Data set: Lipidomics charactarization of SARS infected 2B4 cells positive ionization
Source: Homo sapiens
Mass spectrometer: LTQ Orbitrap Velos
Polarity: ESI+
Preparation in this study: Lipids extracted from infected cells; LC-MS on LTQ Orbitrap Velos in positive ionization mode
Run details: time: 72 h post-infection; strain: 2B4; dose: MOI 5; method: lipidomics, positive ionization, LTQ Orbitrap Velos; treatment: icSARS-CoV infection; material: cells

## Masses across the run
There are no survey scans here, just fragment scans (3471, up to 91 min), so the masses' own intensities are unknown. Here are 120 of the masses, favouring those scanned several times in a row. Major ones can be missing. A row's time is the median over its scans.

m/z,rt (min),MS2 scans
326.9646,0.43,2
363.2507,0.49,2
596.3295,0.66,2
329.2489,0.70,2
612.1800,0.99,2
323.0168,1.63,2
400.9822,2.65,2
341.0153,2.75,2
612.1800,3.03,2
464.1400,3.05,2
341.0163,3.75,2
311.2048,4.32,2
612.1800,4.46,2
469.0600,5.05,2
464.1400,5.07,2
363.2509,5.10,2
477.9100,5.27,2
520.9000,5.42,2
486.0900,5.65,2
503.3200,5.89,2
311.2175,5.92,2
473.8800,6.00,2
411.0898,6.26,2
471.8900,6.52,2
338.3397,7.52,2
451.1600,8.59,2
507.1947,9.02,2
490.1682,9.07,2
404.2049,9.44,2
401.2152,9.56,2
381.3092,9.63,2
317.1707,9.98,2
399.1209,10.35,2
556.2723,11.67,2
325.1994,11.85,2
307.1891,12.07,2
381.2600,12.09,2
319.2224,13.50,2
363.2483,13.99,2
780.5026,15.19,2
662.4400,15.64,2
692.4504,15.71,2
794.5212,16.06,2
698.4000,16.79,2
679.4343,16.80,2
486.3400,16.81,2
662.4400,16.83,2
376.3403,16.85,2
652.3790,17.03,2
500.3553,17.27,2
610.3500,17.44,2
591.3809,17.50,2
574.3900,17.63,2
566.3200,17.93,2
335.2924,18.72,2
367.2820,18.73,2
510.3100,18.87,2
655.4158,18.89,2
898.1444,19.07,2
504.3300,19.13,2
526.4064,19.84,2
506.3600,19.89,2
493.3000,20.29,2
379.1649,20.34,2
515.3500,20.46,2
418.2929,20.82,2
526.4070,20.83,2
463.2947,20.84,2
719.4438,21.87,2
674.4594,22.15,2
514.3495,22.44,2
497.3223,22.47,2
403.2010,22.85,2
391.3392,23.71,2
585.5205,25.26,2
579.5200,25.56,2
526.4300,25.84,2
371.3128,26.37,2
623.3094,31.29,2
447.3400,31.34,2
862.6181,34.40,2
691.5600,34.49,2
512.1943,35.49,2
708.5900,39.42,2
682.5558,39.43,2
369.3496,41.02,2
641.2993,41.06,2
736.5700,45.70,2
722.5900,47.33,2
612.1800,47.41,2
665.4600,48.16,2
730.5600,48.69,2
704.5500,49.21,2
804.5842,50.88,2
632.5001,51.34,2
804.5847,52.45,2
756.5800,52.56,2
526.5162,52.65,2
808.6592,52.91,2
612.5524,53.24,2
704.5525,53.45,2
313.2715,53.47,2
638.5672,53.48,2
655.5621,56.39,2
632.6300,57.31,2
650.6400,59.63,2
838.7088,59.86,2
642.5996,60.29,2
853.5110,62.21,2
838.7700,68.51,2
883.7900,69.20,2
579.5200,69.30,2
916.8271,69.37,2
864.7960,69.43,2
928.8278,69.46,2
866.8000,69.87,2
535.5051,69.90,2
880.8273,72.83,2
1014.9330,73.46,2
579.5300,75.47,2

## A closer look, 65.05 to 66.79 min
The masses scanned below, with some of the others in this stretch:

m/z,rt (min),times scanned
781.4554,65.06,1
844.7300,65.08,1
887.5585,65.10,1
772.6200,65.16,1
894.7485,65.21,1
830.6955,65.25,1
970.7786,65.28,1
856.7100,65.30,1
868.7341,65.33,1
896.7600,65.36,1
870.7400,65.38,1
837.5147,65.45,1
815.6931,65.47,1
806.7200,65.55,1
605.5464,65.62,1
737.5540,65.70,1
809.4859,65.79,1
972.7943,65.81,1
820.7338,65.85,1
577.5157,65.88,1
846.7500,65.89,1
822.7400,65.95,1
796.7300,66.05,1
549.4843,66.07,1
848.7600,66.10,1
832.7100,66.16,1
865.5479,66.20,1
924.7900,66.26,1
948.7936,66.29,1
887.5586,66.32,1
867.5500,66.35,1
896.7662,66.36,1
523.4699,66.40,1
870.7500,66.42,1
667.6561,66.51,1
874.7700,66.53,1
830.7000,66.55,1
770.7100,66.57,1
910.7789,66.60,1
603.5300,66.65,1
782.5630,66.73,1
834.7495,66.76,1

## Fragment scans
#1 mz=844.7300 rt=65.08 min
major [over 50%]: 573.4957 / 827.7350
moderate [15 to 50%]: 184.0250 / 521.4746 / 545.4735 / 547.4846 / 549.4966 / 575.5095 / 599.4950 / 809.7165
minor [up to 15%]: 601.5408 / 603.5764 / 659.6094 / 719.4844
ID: Ion formula probably C53H98NO6+. This scan alone may not settle the call. (p = 0.69).
Fragment ions: 545.4735: C32H65O6+; 601.5408: C39H71NO3+•; 827.7350: C53H97NO5+•

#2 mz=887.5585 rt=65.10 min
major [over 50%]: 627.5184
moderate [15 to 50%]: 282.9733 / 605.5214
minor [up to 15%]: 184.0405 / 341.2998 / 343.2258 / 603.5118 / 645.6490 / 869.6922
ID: Likely formula C45H85O13P ([M+Na]+, ion C45H85NaO13P+). (p = 0.92) Likely class: Glycerophospholipids. This scan alone may not settle the call.

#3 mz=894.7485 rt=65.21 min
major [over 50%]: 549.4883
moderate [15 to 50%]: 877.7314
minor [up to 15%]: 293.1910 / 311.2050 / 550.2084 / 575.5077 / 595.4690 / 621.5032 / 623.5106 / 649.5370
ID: Ion formula C57H100NO6+; adduct and structure open. (p = 0.96). Likely class: Glycerolipids. This scan alone may not settle the call.
Fragment ions: 549.4883: C38H63NO+•; 595.4690: C39H63O4+; 621.5032: C38H69O6+; 649.5370: C40H73O6+

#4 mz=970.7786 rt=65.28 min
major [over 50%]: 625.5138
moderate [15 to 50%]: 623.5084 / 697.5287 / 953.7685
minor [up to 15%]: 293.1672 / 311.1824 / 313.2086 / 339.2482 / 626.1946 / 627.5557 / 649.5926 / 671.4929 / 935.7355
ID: Likely formula C63H100O6 ([M+NH4]+, ion C63H104NO6+). (p = 0.93). Likely class: Glycerolipids. This scan alone may not settle the call.
Fragment ions: 623.5084: C37H69NO6+•; 625.5138: C41H69O4+

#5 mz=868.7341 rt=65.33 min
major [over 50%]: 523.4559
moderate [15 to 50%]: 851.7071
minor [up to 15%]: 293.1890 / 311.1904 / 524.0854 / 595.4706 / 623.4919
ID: Ion formula probably C55H98NO6+. (p = 0.89).
Fragment ions: 293.1890: C21H25O+; 595.4706: C39H63O4+; 851.7071: C55H95O6+ (loss of NH3)

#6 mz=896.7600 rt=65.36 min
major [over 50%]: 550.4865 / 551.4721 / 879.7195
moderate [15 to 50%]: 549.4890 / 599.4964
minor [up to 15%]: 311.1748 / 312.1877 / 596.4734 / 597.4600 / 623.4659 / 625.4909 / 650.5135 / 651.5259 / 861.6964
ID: Ion formula probably C57H102NO6+. This scan alone may not settle the call.

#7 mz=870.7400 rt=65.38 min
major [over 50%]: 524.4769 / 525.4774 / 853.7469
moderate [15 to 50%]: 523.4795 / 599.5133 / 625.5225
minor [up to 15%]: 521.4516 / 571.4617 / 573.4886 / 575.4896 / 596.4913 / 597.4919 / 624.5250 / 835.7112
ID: Ion formula probably C55H98NO6+. What was isolated is the M+2 isotope of that ion.

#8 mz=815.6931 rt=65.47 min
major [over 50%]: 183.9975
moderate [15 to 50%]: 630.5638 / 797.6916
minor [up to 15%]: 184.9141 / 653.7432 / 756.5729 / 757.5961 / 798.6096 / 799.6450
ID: Ion formula probably C47H96N2O6P+. Some main peaks are unassigned, so the spectrum may be mixed.

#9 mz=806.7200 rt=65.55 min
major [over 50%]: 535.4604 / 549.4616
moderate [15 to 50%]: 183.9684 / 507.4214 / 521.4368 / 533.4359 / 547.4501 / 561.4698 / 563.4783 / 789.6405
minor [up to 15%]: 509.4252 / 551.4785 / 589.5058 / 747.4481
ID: Ion formula probably C50H96NO6+. Some main peaks are unassigned, so the spectrum may be mixed.

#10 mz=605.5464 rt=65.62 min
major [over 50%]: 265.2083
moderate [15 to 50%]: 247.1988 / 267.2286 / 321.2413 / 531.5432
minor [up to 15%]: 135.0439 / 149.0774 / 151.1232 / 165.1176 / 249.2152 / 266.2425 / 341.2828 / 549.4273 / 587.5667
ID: Ion formula probably C39H73O4+. This scan alone may not settle the call.

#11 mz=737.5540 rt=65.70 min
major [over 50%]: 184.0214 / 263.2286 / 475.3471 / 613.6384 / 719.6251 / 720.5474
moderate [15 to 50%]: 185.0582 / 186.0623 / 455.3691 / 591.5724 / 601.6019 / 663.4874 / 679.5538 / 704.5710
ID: Ion formula probably C42H78N2O6P+. This scan alone may not settle the call.

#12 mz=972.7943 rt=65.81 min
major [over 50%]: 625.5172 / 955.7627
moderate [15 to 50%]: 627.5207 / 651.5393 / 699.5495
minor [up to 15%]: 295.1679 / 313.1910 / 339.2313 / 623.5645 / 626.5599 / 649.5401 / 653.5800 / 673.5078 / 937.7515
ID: Ion formula probably C63H106NO6+. (p = 0.82).
Fragment ions: 339.2313: C23H31O2+; 625.5172: C41H69O4+; 627.5207: C40H69NO4+•; 651.5393: C39H73NO6+•; 699.5495: C44H75O6+

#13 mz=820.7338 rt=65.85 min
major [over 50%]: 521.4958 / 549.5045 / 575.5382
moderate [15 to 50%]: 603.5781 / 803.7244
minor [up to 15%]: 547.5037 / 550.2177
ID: Ion formula C51H98NO6+; adduct and structure open. This scan alone may not settle the call.

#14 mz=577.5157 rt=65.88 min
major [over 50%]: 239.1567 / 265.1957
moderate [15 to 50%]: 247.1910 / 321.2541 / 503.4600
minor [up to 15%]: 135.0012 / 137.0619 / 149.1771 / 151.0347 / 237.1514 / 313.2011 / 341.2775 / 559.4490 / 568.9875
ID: Ion formula C37H69O4+; adduct and structure open. This scan alone may not settle the call.

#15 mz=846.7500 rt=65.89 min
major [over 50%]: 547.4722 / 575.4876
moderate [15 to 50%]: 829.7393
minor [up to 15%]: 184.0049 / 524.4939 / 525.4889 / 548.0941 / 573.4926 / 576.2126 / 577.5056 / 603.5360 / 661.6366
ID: Ion formula C53H100NO6+; adduct and structure open. (p = 0.93). Likely class: Glycerolipids.
Fragment ions: 575.4876: C36H65NO4+•

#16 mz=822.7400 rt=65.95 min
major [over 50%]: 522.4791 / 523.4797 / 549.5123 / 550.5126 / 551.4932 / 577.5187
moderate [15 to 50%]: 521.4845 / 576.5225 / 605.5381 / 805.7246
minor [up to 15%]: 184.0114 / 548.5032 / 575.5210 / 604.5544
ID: Ion formula probably C51H98NO6+. What was isolated is the M+2 isotope of that ion.

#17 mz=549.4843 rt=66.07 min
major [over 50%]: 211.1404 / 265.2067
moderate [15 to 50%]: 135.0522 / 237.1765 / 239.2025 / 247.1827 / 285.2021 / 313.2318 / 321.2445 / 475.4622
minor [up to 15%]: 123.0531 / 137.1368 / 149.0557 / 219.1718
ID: Ion formula C35H65O4+; adduct and structure open. This scan alone may not settle the call.

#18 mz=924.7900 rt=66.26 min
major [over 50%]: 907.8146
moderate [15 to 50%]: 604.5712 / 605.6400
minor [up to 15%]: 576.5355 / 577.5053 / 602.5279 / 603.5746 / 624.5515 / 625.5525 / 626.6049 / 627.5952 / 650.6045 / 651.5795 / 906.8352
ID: Ion formula probably C59H104NO6+. What was isolated is the M+2 isotope of that ion.

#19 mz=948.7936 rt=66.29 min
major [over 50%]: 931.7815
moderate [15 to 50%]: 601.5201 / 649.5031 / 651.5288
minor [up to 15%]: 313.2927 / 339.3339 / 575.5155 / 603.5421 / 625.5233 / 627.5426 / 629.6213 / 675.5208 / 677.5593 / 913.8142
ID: Ion formula probably C61H106NO6+.

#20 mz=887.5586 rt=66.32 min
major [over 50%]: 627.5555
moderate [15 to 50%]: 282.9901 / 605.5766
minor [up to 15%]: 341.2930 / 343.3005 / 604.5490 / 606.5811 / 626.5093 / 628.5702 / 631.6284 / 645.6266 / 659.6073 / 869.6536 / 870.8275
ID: Likely formula C45H85O13P ([M+Na]+, ion C45H85NaO13P+). (p = 0.86) Likely class: Glycerophospholipids. This scan alone may not settle the call.

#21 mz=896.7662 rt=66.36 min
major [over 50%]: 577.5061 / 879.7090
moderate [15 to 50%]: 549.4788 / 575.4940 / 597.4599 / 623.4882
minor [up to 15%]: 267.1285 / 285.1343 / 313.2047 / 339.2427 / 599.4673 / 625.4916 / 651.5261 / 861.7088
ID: Ion formula C57H102NO6+; adduct and structure open.

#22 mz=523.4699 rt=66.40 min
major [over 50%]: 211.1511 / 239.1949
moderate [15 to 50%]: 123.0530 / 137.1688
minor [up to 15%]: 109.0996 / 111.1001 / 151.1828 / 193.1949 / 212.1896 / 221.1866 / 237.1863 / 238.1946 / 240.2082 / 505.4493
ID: Ion formula probably C33H63O4+. This scan alone may not settle the call.

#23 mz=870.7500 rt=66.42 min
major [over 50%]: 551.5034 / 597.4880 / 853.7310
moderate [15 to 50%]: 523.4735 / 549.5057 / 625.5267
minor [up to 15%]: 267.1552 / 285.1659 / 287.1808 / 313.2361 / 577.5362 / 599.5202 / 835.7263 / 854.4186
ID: Ion formula probably C55H100NO6+.

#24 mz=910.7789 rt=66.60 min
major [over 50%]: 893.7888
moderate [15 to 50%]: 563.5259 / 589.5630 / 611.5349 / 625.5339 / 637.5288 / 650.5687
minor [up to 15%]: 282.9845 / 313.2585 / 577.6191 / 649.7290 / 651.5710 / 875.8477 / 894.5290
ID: Ion formula probably C58H104NO6+.

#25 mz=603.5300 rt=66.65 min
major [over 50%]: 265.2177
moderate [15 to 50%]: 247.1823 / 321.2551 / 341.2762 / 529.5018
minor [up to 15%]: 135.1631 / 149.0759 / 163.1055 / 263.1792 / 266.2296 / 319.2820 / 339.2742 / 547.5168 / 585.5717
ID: Ion formula probably C39H71O4+. This scan alone may not settle the call.

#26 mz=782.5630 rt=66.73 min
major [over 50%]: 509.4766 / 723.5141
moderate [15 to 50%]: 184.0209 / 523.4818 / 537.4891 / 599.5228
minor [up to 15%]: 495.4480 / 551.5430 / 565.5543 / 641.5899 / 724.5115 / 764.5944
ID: A weak lead: PC 34:1, C42H82NO8P, [M+Na]+. (p = 0.60).
Fragment ions: 184.0209: C5H7NNaO5+; 523.4818: C35H64NaO+; 565.5543: C37H73O3+

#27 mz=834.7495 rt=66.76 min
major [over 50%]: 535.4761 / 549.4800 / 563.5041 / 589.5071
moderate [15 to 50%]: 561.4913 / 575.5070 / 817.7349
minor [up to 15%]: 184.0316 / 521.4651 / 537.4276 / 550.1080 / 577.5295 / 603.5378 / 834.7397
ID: Ion formula C52H100NO6+; adduct and structure open. This scan alone may not settle the call.

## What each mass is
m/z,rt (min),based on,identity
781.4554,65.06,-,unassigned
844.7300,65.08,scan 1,tentatively C53H98NO6+
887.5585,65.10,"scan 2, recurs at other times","probably C45H85O13P [M+Na]+ (perhaps background, or a peak's tail)"
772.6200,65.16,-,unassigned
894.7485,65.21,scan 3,probably C57H100NO6+
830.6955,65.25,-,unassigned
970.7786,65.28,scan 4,probably C63H100O6 [M+NH4]+
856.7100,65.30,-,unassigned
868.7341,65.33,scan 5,tentatively C55H98NO6+
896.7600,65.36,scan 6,tentatively C57H102NO6+
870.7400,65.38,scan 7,perhaps an isotope peak of C55H98NO6+
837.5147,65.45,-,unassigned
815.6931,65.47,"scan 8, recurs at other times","tentatively C47H96N2O6P+ (the spectrum may be mixed) (perhaps background, or a peak's tail)"
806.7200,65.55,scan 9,tentatively C50H96NO6+ (the spectrum may be mixed)
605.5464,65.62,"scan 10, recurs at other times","tentatively C39H73O4+ (perhaps background, or a peak's tail)"
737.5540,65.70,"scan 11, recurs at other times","tentatively C42H78N2O6P+ (perhaps background, or a peak's tail)"
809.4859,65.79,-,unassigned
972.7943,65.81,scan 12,tentatively C63H106NO6+
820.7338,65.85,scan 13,probably C51H98NO6+
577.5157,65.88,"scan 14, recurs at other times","probably C37H69O4+ (perhaps background, or a peak's tail)"
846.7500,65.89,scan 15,C53H100NO6+
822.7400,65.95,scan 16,perhaps an isotope peak of C51H98NO6+
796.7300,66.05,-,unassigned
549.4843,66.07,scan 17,probably C35H65O4+
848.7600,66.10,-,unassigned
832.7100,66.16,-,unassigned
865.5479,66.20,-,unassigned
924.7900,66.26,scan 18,perhaps an isotope peak of C59H104NO6+
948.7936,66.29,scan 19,tentatively C61H106NO6+
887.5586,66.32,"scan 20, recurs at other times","probably C45H85O13P [M+Na]+ (perhaps background, or a peak's tail)"
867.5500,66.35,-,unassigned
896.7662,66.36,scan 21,probably C57H102NO6+
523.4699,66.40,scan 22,tentatively C33H63O4+
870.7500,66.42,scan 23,tentatively C55H100NO6+
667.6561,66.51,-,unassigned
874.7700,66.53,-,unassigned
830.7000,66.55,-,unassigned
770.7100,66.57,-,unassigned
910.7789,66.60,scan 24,tentatively C58H104NO6+
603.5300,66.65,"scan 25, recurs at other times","tentatively C39H71O4+ (perhaps background, or a peak's tail)"
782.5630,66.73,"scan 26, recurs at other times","tentatively PC 34:1, C42H82NO8P [M+Na]+ (perhaps background, or a peak's tail)"
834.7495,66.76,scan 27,probably C52H100NO6+